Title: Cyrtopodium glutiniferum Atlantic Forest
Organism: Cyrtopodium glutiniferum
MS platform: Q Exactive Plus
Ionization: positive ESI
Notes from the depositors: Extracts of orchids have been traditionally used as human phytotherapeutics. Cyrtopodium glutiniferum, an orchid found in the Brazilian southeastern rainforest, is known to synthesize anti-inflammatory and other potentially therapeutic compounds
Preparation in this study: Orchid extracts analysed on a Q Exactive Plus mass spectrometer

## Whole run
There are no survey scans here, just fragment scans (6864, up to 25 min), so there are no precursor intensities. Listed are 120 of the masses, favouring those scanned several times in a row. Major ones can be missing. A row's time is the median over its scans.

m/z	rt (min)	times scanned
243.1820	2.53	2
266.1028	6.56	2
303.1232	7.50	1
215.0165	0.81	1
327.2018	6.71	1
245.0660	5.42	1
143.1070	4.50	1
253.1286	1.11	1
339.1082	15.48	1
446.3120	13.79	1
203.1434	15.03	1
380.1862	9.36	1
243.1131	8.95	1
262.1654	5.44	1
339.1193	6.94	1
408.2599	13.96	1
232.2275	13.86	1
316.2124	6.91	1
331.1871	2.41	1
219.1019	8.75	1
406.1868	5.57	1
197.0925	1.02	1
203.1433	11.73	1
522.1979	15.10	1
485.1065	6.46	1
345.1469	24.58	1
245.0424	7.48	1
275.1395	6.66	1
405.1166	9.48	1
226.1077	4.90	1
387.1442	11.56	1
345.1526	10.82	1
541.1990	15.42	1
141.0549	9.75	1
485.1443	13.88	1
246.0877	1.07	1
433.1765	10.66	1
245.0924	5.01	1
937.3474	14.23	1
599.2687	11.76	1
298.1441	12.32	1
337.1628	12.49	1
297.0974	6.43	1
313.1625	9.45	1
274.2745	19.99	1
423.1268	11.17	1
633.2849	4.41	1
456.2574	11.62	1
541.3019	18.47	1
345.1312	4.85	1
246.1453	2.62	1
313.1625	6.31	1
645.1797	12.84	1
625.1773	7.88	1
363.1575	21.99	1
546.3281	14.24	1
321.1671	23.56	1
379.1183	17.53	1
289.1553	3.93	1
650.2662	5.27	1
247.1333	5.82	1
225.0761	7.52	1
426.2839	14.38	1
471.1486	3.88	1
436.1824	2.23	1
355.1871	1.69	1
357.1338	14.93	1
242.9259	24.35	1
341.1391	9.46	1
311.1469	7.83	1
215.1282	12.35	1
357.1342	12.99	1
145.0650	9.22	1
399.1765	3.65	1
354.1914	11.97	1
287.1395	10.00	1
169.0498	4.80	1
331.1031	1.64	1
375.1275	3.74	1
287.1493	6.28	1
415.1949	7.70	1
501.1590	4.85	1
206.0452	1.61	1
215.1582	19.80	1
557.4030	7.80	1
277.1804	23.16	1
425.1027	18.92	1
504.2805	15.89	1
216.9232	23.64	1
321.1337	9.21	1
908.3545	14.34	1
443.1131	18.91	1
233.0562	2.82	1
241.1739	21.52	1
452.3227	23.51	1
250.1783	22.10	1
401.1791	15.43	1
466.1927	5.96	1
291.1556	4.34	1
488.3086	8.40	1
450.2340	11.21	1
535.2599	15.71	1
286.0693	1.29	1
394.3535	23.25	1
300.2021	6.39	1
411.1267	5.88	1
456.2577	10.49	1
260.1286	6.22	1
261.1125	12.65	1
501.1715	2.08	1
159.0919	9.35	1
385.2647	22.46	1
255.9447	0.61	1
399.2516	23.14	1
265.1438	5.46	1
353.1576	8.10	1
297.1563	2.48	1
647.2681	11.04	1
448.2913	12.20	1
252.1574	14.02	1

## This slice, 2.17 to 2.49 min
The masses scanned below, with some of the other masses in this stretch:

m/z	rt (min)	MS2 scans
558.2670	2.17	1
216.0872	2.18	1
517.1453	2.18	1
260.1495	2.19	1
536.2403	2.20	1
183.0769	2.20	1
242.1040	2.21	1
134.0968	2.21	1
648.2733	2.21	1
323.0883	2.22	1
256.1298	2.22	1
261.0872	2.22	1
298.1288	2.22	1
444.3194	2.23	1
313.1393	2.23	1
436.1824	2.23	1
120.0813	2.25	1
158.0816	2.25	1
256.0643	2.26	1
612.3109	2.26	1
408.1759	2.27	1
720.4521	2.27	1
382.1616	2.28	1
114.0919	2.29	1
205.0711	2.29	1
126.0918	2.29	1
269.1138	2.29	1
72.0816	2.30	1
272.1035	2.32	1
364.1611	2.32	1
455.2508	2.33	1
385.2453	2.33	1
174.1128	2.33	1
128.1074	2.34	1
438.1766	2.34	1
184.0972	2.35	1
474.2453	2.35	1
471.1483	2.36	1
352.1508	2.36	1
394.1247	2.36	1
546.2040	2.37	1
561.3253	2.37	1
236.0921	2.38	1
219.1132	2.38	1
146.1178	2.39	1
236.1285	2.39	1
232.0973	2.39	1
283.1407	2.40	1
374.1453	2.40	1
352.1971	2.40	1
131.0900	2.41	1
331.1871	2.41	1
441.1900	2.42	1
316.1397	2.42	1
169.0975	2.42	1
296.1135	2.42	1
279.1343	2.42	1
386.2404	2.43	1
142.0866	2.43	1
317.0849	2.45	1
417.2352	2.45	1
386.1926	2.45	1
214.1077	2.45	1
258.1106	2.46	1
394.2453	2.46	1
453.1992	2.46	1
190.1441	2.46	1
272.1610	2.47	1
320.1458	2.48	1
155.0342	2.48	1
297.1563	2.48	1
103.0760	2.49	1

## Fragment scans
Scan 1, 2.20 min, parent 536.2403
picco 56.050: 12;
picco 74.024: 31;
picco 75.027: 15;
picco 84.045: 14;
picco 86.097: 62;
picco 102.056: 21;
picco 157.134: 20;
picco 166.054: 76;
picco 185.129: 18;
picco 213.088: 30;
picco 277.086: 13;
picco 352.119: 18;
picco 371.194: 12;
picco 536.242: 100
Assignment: Likely formula C21H37N5O9S ([M+H]+, ion C21H38N5O9S+). Estimated probability 0.95. Likely class: Polypeptides.
Peak assignments: 56.050 C3H6N+ | 74.024 C2H4NO2+ | 84.045 C4H6NO+ | 86.097 C5H12N+ | 102.056 C4H8NO2+ | 157.134 C8H17N2O+ | 166.054 C5H12NO3S+ | 185.129 C9H17N2O2+ | 213.088 C9H13N2O4+ | 352.119 C12H22N3O7S+ | 371.194 C16H27N4O6+ | 536.242 C21H38N5O9S+ precursor

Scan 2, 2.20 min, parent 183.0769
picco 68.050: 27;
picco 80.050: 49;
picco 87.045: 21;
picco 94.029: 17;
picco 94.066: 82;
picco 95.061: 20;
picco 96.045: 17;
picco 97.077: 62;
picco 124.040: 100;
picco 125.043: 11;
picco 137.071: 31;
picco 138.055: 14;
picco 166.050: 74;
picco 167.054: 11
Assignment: Likely formula C8H10N2O3 ([M+H]+, ion C8H11N2O3+). Estimated probability 0.82.
Peak assignments: 68.050 C4H6N+ | 80.050 C5H6N+ | 87.045 C4H7O2+ (loss of C4H4N2O) | 94.029 C5H4NO+ (loss of C3H7NO2) | 94.066 C6H8N+ (loss of C2H3NO3) | 95.061 C5H7N2+ (loss of C3H4O3) | 96.045 C5H6NO+ (loss of C3H5NO2) | 97.077 C5H9N2+ (loss of C3H2O3) | 124.040 C6H6NO2+ (loss of C2H5NO) | 137.071 C7H9N2O+ (loss of CH2O2) | 138.055 C7H8NO2+ (loss of CH3NO) | 166.050 C8H8NO3+ (loss of NH3)

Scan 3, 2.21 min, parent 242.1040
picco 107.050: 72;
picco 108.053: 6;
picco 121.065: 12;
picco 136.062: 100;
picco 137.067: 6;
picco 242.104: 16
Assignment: The ion is C12H12N5O+. Estimated probability 0.98. Likely class: Imidazopyrimidines. Possibly formed in the source.
Peak assignments: 107.050 C7H7O+ | 121.065 C8H9O+ | 136.062 C5H6N5+ | 242.104 C12H12N5O+ precursor

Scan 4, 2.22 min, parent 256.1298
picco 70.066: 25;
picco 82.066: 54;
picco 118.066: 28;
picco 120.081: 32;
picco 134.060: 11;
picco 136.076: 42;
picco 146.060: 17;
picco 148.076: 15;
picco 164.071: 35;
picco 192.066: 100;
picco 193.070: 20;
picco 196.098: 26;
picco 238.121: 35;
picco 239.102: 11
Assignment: Ion formula probably C11H18N3O4+. Estimated probability 0.79.
Peak assignments: 70.066 C4H8N+ | 82.066 C5H8N+ | 118.066 C8H8N+ | 120.081 C8H10N+ | 134.060 C8H8NO+ | 136.076 C8H10NO+ | 146.060 C9H8NO+ | 148.076 C9H10NO+ | 164.071 C9H10NO2+ (loss of C2H8N2O2) | 192.066 C10H10NO3+ | 196.098 C10H14NO3+ (loss of CH4N2O)

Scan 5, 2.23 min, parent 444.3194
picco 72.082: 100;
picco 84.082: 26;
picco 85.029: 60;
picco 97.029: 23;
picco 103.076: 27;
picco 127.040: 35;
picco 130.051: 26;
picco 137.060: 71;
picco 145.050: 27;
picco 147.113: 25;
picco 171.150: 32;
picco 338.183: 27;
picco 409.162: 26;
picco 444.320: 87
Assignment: Likely formula C21H41N5O5 ([M+H]+, ion C21H42N5O5+). Estimated probability 0.98. Likely class: Polypeptides.
Peak assignments: 72.082 C4H10N+ | 84.082 C5H10N+ | 85.029 C4H5O2+ | 97.029 C5H5O2+ | 103.076 C5H11O2+ | 127.040 C6H7O3+ | 130.051 C5H8NO3+ | 137.060 C8H9O2+ | 145.050 C6H9O4+ | 147.113 C6H15N2O2+ | 171.150 C9H19N2O+ | 444.320 C21H42N5O5+ precursor
Structure candidates for C21H41N5O5 [M+H]+, most likely first: CC(C)C(N)C(=O)NC(C(=O)NC(C(=O)NC(CCCCN)C(=O)O)C(C)C)C(C)C (in silico) 10% | something else 90%

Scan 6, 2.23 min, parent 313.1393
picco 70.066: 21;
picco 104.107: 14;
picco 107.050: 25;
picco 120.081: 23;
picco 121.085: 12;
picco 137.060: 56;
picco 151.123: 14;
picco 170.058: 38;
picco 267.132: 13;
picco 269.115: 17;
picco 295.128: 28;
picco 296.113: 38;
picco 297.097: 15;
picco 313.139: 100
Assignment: Neutral losses: NH3 to 296.113. Small ions: 151.123 C9H15N2+, 120.081 C8H10N+, 107.050 C7H7O+, 104.107 C5H14NO+. Possible markers: 120.081 (phenylalanine immonium), 104.107 (choline).

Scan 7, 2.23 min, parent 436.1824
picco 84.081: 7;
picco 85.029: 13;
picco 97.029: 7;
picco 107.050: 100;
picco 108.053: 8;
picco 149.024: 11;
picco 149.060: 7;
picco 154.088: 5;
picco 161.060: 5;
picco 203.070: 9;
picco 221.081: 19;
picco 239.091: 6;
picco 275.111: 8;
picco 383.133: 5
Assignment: Likely formula C18H26O11 ([M+NH4]+, ion C18H30NO11+). Estimated probability 0.99.
Peak assignments: 85.029 C4H5O2+ | 97.029 C5H5O2+ | 107.050 C7H7O+ | 149.024 C8H5O3+ | 149.060 C9H9O2+ | 154.088 C8H12NO2+ | 161.060 C10H9O2+ | 203.070 C12H11O3+ | 221.081 C12H13O4+

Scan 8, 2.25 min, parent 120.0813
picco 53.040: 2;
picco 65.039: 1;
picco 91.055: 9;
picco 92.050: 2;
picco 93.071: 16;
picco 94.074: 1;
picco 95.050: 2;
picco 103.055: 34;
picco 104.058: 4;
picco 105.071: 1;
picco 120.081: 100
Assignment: The ion is C8H10N+. Estimated probability 1.00.
Peak assignments: 53.040 C4H5+ (loss of C4H5N) | 91.055 C7H7+ (loss of CH3N) | 92.050 C6H6N+ (loss of C2H4) | 93.071 C7H9+ (loss of HCN) | 103.055 C8H7+ (loss of NH3) | 120.081 C8H10N+ precursor

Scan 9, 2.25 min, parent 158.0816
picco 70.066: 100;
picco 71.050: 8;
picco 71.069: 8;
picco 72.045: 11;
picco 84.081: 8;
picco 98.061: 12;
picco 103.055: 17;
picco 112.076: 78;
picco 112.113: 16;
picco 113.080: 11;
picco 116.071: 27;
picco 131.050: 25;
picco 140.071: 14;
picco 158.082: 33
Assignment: The ion is C7H12NO3+. Estimated probability 1.00. Likely class: Carboxylic acids and derivatives.
Peak assignments: 70.066 C4H8N+ (loss of C3H4O3) | 71.050 C4H7O+ (loss of C3H5NO2) | 72.045 C3H6NO+ (loss of C4H6O2) | 84.081 C5H10N+ (loss of C2H2O3) | 98.061 C5H8NO+ (loss of C2H4O2) | 112.076 C6H10NO+ (loss of CH2O2) | 116.071 C5H10NO2+ (loss of C2H2O) | 140.071 C7H10NO2+ (loss of H2O) | 158.082 C7H12NO3+ precursor

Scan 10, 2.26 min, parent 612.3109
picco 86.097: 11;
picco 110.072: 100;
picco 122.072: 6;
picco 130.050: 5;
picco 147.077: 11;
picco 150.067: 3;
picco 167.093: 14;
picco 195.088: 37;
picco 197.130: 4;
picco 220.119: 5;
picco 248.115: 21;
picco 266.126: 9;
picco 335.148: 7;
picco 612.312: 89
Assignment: Likely formula C25H41N9O9 ([M+H]+, ion C25H42N9O9+). Estimated probability 0.99.
Peak assignments: 86.097 C5H12N+ | 110.072 C5H8N3+ | 122.072 C6H8N3+ | 130.050 C5H8NO3+ | 147.077 C5H11N2O3+ | 167.093 C7H11N4O+ | 220.119 C9H18NO5+ | 266.126 C11H16N5O3+ | 335.148 C14H19N6O4+ | 612.312 C25H42N9O9+ precursor

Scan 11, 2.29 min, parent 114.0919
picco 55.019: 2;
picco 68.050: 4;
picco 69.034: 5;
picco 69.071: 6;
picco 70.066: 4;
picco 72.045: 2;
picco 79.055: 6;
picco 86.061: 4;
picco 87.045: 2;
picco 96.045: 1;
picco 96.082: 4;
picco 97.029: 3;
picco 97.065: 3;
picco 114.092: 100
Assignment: The ion is C6H12NO+. Estimated probability 1.00.
Peak assignments: 55.019 C3H3O+ (loss of C3H9N) | 68.050 C4H6N+ (loss of C2H6O) | 69.034 C4H5O+ (loss of C2H7N) | 69.071 C5H9+ (loss of CH3NO) | 70.066 C4H8N+ (loss of C2H4O) | 72.045 C3H6NO+ (loss of C3H6) | 79.055 C6H7+ (loss of H2O + NH3) | 86.061 C4H8NO+ (loss of C2H4) | 96.082 C6H10N+ (loss of H2O) | 97.065 C6H9O+ (loss of NH3) | 114.092 C6H12NO+ precursor
Structure candidates, most likely first: Caprolactam, OC1=NCCCCC1 as [M+H]+ 36% | Aminocaproic acid, NCCCCCC(=O)O as [M+H-H2O]+ 4% | something else 60%

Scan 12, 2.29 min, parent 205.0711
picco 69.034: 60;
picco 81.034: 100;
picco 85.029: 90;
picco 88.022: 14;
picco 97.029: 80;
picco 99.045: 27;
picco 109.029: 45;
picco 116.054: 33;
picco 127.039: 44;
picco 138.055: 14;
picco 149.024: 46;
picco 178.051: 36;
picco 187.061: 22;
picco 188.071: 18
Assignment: The ion is C8H13O6+. Estimated probability 0.99.
Peak assignments: 69.034 C4H5O+ | 81.034 C5H5O+ | 85.029 C4H5O2+ | 97.029 C5H5O2+ | 99.045 C5H7O2+ | 109.029 C6H5O2+ | 127.039 C6H7O3+ (loss of C2H6O3) | 187.061 C8H11O5+ (loss of H2O)

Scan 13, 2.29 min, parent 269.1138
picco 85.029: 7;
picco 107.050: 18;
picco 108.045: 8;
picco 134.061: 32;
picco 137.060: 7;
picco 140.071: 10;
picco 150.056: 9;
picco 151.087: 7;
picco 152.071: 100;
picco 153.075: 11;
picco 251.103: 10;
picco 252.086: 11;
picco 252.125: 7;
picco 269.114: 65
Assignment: The ion is C12H17N2O5+. Estimated probability 0.99.
Peak assignments: 85.029 C4H5O2+ | 107.050 C7H7O+ | 108.045 C6H6NO+ | 134.061 C8H8NO+ | 137.060 C8H9O2+ | 140.071 C7H10NO2+ | 150.056 C8H8NO2+ | 151.087 C8H11N2O+ | 152.071 C8H10NO2+ | 251.103 C12H15N2O4+ (loss of H2O) | 269.114 C12H17N2O5+ precursor

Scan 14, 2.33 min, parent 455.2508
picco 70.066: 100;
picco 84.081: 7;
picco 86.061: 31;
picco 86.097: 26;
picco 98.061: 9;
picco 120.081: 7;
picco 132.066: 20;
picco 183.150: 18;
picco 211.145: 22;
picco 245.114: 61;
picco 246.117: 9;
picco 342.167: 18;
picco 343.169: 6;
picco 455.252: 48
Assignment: Likely formula C21H34N4O7 ([M+H]+, ion C21H35N4O7+). Estimated probability 0.99.
Peak assignments: 70.066 C4H8N+ | 84.081 C5H10N+ | 86.061 C4H8NO+ | 86.097 C5H12N+ | 98.061 C5H8NO+ | 120.081 C8H10N+ | 132.066 C5H10NO3+ | 183.150 C10H19N2O+ | 211.145 C11H19N2O2+ | 245.114 C10H17N2O5+ | 455.252 C21H35N4O7+ precursor

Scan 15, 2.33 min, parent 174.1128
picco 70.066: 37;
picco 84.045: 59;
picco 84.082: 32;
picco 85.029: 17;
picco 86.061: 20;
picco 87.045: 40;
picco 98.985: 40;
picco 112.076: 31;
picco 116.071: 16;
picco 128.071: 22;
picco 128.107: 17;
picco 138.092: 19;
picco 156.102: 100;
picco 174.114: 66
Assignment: Likely formula C8H15NO3 ([M+H]+, ion C8H16NO3+). Estimated probability 0.85.
Peak assignments: 70.066 C4H8N+ | 84.045 C4H6NO+ (loss of C4H10O2) | 84.082 C5H10N+ (loss of C3H6O3) | 85.029 C4H5O2+ (loss of C4H11NO) | 86.061 C4H8NO+ (loss of C4H8O2) | 87.045 C4H7O2+ (loss of C4H9NO) | 112.076 C6H10NO+ (loss of C2H6O2) | 116.071 C5H10NO2+ (loss of C3H6O) | 128.071 C6H10NO2+ (loss of C2H6O) | 128.107 C7H14NO+ (loss of CH2O2) | 138.092 C8H12NO+ (loss of 2 H2O) | 156.102 C8H14NO2+ (loss of H2O) | 174.114 C8H16NO3+ precursor
Structure candidates for C8H15NO3 [M+H]+, most likely first: swainsonine, OC1CN2CCCC(O)C2C1O 16% | NCCCC(=O)OCC=CCO (in silico) 3% | something else 81%

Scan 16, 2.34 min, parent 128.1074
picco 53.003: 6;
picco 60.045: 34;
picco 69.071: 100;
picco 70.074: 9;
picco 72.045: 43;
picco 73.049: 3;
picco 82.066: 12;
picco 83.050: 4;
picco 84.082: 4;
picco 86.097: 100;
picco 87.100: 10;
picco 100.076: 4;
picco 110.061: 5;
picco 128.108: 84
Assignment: The ion is C7H14NO+. Estimated probability 1.00.
Peak assignments: 53.003 C3HO+ | 60.045 C2H6NO+ (loss of C5H8) | 69.071 C5H9+ (loss of C2H5NO) | 72.045 C3H6NO+ (loss of C4H8) | 82.066 C5H8N+ (loss of C2H6O) | 84.082 C5H10N+ (loss of C2H4O) | 86.097 C5H12N+ (loss of C2H2O) | 128.108 C7H14NO+ precursor

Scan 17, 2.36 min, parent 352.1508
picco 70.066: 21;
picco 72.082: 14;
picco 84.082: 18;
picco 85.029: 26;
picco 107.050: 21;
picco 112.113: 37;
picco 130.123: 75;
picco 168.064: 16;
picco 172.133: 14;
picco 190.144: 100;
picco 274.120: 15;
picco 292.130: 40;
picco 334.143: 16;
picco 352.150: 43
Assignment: Best formula C16H21N3O6 as [M+H]+; not identified further.
Peak assignments: 70.066 C4H8N+ | 72.082 C4H10N+ | 84.082 C5H10N+ | 85.029 C4H5O2+ | 107.050 C7H7O+ | 112.113 C7H14N+ | 130.123 C7H16NO+ | 172.133 C9H18NO2+ | 274.120 C14H16N3O3+ (loss of C2H6O3) | 292.130 C14H18N3O4+ (loss of C2H4O2) | 352.150 C16H22N3O6+ precursor

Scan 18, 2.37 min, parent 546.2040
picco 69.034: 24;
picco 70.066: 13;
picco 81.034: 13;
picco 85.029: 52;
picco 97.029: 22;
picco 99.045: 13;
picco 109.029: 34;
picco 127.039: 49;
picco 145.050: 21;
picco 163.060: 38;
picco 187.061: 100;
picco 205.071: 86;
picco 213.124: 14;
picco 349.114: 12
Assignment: Likely formula C20H32O16 ([M+NH4]+, ion C20H36NO16+). Estimated probability 0.93.
Peak assignments: 69.034 C4H5O+ | 81.034 C5H5O+ | 85.029 C4H5O2+ | 97.029 C5H5O2+ | 99.045 C5H7O2+ | 109.029 C6H5O2+ | 127.039 C6H7O3+ | 145.050 C6H9O4+ | 163.060 C6H11O5+ | 187.061 C8H11O5+ | 205.071 C8H13O6+ | 349.114 C14H21O10+

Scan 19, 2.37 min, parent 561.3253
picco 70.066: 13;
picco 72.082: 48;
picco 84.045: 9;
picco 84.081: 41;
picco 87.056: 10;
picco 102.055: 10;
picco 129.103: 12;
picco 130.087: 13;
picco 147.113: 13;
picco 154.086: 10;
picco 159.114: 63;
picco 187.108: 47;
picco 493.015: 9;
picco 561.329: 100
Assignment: Likely formula C24H44N6O9 ([M+H]+, ion C24H45N6O9+). Estimated probability 0.97. Likely class: Carboxylic acids and derivatives.
Peak assignments: 70.066 C4H8N+ | 72.082 C4H10N+ | 84.045 C4H6NO+ | 84.081 C5H10N+ | 87.056 C3H7N2O+ | 102.055 C4H8NO2+ | 129.103 C6H13N2O+ | 130.087 C6H12NO2+ | 154.086 C8H12NO2+ | 159.114 C7H15N2O2+ | 187.108 C8H15N2O3+ | 561.329 C24H45N6O9+ precursor
Structure candidates for C24H44N6O9 [M+H]+, most likely first: CC(C)C(NC(=O)C(N)CO)C(=O)NC(CCC(=O)O)C(=O)NC(C(=O)NC(CCCCN)C(=O)O)C(C)C (in silico) 11% | something else 89%

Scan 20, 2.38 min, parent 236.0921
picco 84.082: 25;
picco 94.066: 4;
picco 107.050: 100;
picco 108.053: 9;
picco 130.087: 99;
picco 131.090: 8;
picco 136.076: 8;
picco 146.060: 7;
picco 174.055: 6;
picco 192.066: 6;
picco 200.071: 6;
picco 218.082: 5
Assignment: The ion is C12H14NO4+. Estimated probability 0.98.
Peak assignments: 84.082 C5H10N+ | 107.050 C7H7O+ | 136.076 C8H10NO+ | 146.060 C9H8NO+ (loss of C3H6O3) | 174.055 C10H8NO2+ (loss of C2H6O2) | 192.066 C10H10NO3+ (loss of C2H4O) | 200.071 C12H10NO2+ (loss of 2 H2O) | 218.082 C12H12NO3+ (loss of H2O)

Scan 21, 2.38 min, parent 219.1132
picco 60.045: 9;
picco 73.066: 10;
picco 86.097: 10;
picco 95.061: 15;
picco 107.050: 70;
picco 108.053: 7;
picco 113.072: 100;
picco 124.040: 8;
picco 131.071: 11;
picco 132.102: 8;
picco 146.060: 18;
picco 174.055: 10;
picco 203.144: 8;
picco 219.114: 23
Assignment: Likely formula C12H14N2O2 ([M+H]+, ion C12H15N2O2+). Estimated probability 0.87.
Peak assignments: 60.045 C2H6NO+ | 73.066 C4H9O+ | 95.061 C5H7N2+ | 107.050 C7H7O+ | 113.072 C5H9N2O+ | 124.040 C6H6NO2+ (loss of C6H9N) | 146.060 C9H8NO+ (loss of C3H7NO) | 174.055 C10H8NO2+ (loss of C2H7N) | 219.114 C12H15N2O2+ precursor

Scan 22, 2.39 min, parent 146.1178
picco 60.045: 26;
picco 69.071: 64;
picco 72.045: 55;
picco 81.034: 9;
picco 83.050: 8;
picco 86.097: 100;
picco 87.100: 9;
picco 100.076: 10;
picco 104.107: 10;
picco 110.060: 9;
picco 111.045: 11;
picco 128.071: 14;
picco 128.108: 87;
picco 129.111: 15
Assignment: The ion is C7H16NO2+. Estimated probability 1.00.
Peak assignments: 60.045 C2H6NO+ (loss of C5H10O) | 69.071 C5H9+ (loss of C2H7NO2) | 72.045 C3H6NO+ (loss of C4H10O) | 83.050 C5H7O+ | 86.097 C5H12N+ (loss of C2H4O2) | 100.076 C5H10NO+ (loss of C2H6O) | 104.107 C5H14NO+ (loss of C2H2O) | 128.108 C7H14NO+ (loss of H2O)

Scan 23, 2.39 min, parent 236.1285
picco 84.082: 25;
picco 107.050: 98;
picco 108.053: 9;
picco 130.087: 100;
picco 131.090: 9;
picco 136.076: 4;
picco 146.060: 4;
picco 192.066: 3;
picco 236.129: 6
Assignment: Likely formula C13H17NO3 ([M+H]+, ion C13H18NO3+). Estimated probability 0.98.
Peak assignments: 84.082 C5H10N+ | 107.050 C7H7O+ | 130.087 C6H12NO2+ | 236.129 C13H18NO3+ precursor

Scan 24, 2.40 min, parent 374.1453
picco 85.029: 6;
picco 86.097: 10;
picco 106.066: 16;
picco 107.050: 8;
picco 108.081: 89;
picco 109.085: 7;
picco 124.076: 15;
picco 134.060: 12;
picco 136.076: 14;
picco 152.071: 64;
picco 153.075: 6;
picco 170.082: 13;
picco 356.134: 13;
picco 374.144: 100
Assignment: The ion is C16H24NO9+. Estimated probability 1.00. Likely class: Pyridines and derivatives.
Peak assignments: 85.029 C4H5O2+ | 86.097 C5H12N+ | 106.066 C7H8N+ | 107.050 C7H7O+ | 108.081 C7H10N+ | 124.076 C7H10NO+ | 134.060 C8H8NO+ | 136.076 C8H10NO+ | 152.071 C8H10NO2+ | 170.082 C8H12NO3+ | 374.144 C16H24NO9+ precursor

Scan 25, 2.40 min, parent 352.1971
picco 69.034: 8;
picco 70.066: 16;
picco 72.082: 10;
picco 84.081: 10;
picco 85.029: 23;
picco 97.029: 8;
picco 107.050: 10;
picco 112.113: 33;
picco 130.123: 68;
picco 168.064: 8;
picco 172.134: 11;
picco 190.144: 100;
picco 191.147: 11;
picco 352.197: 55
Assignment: The ion is C15H30NO8+. Estimated probability 0.98.
Peak assignments: 69.034 C4H5O+ | 70.066 C4H8N+ | 72.082 C4H10N+ | 84.081 C5H10N+ | 85.029 C4H5O2+ | 97.029 C5H5O2+ | 107.050 C7H7O+ | 112.113 C7H14N+ | 130.123 C7H16NO+ | 172.134 C9H18NO2+ | 190.144 C9H20NO3+ | 352.197 C15H30NO8+ precursor

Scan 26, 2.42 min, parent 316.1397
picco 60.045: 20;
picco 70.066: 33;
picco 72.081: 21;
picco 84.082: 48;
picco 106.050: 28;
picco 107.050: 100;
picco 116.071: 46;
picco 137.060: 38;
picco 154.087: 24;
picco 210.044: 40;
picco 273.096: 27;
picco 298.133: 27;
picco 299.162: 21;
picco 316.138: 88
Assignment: Neutral losses: C6H10O5 to 154.087. Candidate ion formulas, none certain: C14H22NO7+ 0.68. Under C14H22NO7+: peaks explained: 154.087 C8H12NO2+, 137.060 C8H9O2+, 107.050 C7H7O+.

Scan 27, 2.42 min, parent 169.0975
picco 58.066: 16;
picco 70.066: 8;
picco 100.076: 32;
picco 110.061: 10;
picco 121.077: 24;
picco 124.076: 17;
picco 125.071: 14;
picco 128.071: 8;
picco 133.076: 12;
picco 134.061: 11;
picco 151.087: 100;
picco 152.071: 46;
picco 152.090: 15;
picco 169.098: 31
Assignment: The ion is C8H13N2O2+. Estimated probability 0.99.
Peak assignments: 58.066 C3H8N+ | 70.066 C4H8N+ (loss of C4H5NO2) | 100.076 C5H10NO+ (loss of C3H3NO) | 110.061 C6H8NO+ (loss of C2H5NO) | 121.077 C7H9N2+ (loss of CH4O2) | 124.076 C7H10NO+ (loss of CH3NO) | 125.071 C6H9N2O+ (loss of C2H4O) | 128.071 C6H10NO2+ (loss of C2H3N) | 133.076 C8H9N2+ (loss of 2 H2O) | 134.061 C8H8NO+ (loss of H2O + NH3) | 151.087 C8H11N2O+ (loss of H2O) | 152.071 C8H10NO2+ (loss of NH3) | 169.098 C8H13N2O2+ precursor

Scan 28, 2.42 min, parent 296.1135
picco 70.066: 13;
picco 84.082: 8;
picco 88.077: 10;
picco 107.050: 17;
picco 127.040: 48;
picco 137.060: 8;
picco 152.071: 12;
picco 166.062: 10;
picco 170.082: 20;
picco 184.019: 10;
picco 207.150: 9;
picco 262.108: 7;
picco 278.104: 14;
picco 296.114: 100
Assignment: The ion is C14H18NO6+. Estimated probability 1.00.
Peak assignments: 70.066 C4H8N+ | 84.082 C5H10N+ | 88.077 C4H10NO+ | 107.050 C7H7O+ | 127.040 C6H7O3+ | 137.060 C8H9O2+ | 152.071 C8H10NO2+ | 170.082 C8H12NO3+ | 278.104 C14H16NO5+ (loss of H2O) | 296.114 C14H18NO6+ precursor

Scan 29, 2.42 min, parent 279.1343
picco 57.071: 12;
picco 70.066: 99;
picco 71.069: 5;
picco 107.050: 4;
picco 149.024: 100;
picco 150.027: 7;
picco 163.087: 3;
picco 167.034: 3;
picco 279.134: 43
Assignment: Likely formula C14H18N2O4 ([M+H]+, ion C14H19N2O4+). Estimated probability 0.95.
Peak assignments: 57.071 C4H9+ | 70.066 C4H8N+ | 107.050 C7H7O+ | 149.024 C8H5O3+ | 279.134 C14H19N2O4+ precursor
Structure candidates for C14H18N2O4 [M+H]+, most likely first: prolyltyrosine, O=C(O)C(Cc1ccc(O)cc1)NC(=O)C1CCCN1 49% | O=CN(C1CCCN1)C(Cc1ccc(O)cc1)C(=O)O 3% | something else 48%

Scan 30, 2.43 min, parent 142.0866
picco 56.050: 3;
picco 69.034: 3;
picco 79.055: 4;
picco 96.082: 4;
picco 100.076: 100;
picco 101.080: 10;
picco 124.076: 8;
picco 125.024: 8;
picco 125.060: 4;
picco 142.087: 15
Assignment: The ion is C7H12NO2+. Estimated probability 1.00.
Peak assignments: 96.082 C6H10N+ (loss of CH2O2) | 100.076 C5H10NO+ (loss of C2H2O) | 124.076 C7H10NO+ (loss of H2O) | 125.060 C7H9O2+ (loss of NH3) | 142.087 C7H12NO2+ precursor

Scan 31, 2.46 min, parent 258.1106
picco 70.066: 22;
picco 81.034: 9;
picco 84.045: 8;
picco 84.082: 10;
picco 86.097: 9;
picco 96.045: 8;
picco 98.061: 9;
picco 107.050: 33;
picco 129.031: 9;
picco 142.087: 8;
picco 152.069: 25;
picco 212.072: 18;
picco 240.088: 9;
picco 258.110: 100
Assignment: Appears at about the same time as scan 23, and the two masses fit one molecule, C13H17NO3, as [M+H]+ there and [M+Na]+ here. Tentatively O=C(O)C1(NCc2ccccc2O)CCCC1 or a related isomer (C13H17NO3, [M+Na]+). Estimated probability 0.51.
Peak assignments: 70.066 C4H8N+ | 81.034 C5H5O+ | 84.045 C4H6NO+ | 84.082 C5H10N+ | 86.097 C5H12N+ | 96.045 C5H6NO+ | 98.061 C5H8NO+ | 107.050 C7H7O+ | 129.031 C7H6NaO+ | 142.087 C7H12NO2+ | 152.069 C6H11NNaO2+ | 258.110 C13H17NNaO3+ precursor

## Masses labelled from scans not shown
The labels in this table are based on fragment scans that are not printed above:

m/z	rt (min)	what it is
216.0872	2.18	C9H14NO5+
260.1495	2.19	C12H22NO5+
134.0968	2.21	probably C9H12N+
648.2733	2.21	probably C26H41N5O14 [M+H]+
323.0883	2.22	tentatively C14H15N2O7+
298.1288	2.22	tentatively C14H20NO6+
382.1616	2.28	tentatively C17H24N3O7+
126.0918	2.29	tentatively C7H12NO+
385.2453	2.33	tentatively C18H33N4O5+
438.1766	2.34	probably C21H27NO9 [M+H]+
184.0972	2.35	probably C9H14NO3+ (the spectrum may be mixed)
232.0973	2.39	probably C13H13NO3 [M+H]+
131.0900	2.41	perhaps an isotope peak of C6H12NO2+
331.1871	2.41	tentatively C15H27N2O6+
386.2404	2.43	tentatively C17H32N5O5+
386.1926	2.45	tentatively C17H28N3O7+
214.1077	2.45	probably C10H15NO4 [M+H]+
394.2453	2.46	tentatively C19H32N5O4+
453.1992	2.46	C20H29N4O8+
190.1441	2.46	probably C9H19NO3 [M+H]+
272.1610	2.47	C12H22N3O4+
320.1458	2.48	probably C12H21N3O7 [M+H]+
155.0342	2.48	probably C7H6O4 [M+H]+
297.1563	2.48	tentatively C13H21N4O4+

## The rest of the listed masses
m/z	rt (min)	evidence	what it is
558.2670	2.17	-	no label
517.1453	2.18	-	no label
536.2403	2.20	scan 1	probably C21H37N5O9S [M+H]+
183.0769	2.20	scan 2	probably C8H10N2O3 [M+H]+
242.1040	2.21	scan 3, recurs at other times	C12H12N5O+ (perhaps background, or a peak's tail)
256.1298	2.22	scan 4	tentatively C11H18N3O4+
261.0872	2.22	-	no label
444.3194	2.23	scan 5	probably C21H41N5O5 [M+H]+
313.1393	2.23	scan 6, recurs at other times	no label (perhaps background, or a peak's tail)
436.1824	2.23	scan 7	probably C18H26O11 [M+NH4]+
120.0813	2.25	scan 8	C8H10N+
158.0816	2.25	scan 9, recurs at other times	C7H12NO3+ (perhaps background, or a peak's tail)
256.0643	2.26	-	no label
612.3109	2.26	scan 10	probably C25H41N9O9 [M+H]+
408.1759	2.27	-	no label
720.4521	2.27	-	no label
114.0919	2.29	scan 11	C6H12NO+
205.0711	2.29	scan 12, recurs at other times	C8H13O6+ (perhaps background, or a peak's tail)
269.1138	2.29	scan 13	C12H17N2O5+
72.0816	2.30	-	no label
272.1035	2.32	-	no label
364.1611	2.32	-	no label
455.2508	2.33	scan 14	probably C21H34N4O7 [M+H]+
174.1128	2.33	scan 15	probably C8H15NO3 [M+H]+
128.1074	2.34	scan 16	C7H14NO+
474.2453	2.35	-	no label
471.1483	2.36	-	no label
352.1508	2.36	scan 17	probably C16H21N3O6 [M+H]+
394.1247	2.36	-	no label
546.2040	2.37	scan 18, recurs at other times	probably C20H32O16 [M+NH4]+ (perhaps background, or a peak's tail)
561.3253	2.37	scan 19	probably C24H44N6O9 [M+H]+
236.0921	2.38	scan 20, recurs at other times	C12H14NO4+ (perhaps background, or a peak's tail)
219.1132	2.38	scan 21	probably C12H14N2O2 [M+H]+
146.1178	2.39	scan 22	C7H16NO2+
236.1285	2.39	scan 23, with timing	probably [M+H]+ of the molecule that gives 258.1106 (tentatively O=C(O)C1(NCc2ccccc2O)CCCC1 or an isomer)
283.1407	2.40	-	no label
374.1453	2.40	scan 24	C16H24NO9+
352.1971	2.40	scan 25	C15H30NO8+
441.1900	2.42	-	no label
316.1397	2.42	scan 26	no label
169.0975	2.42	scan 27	C8H13N2O2+
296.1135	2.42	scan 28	C14H18NO6+
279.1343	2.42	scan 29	probably C14H18N2O4 [M+H]+
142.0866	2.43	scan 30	C7H12NO2+
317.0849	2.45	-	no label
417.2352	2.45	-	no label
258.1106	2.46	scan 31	tentatively O=C(O)C1(NCc2ccccc2O)CCCC1 or an isomer, C13H17NO3 [M+Na]+
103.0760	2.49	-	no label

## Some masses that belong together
- At 2.46 min, 2 masses probably come from one molecule, tentatively O=C(O)C1(NCc2ccccc2O)CCCC1 or an isomer (C13H17NO3): 258.1106 [M+Na]+ and 236.1285 [M+H]+.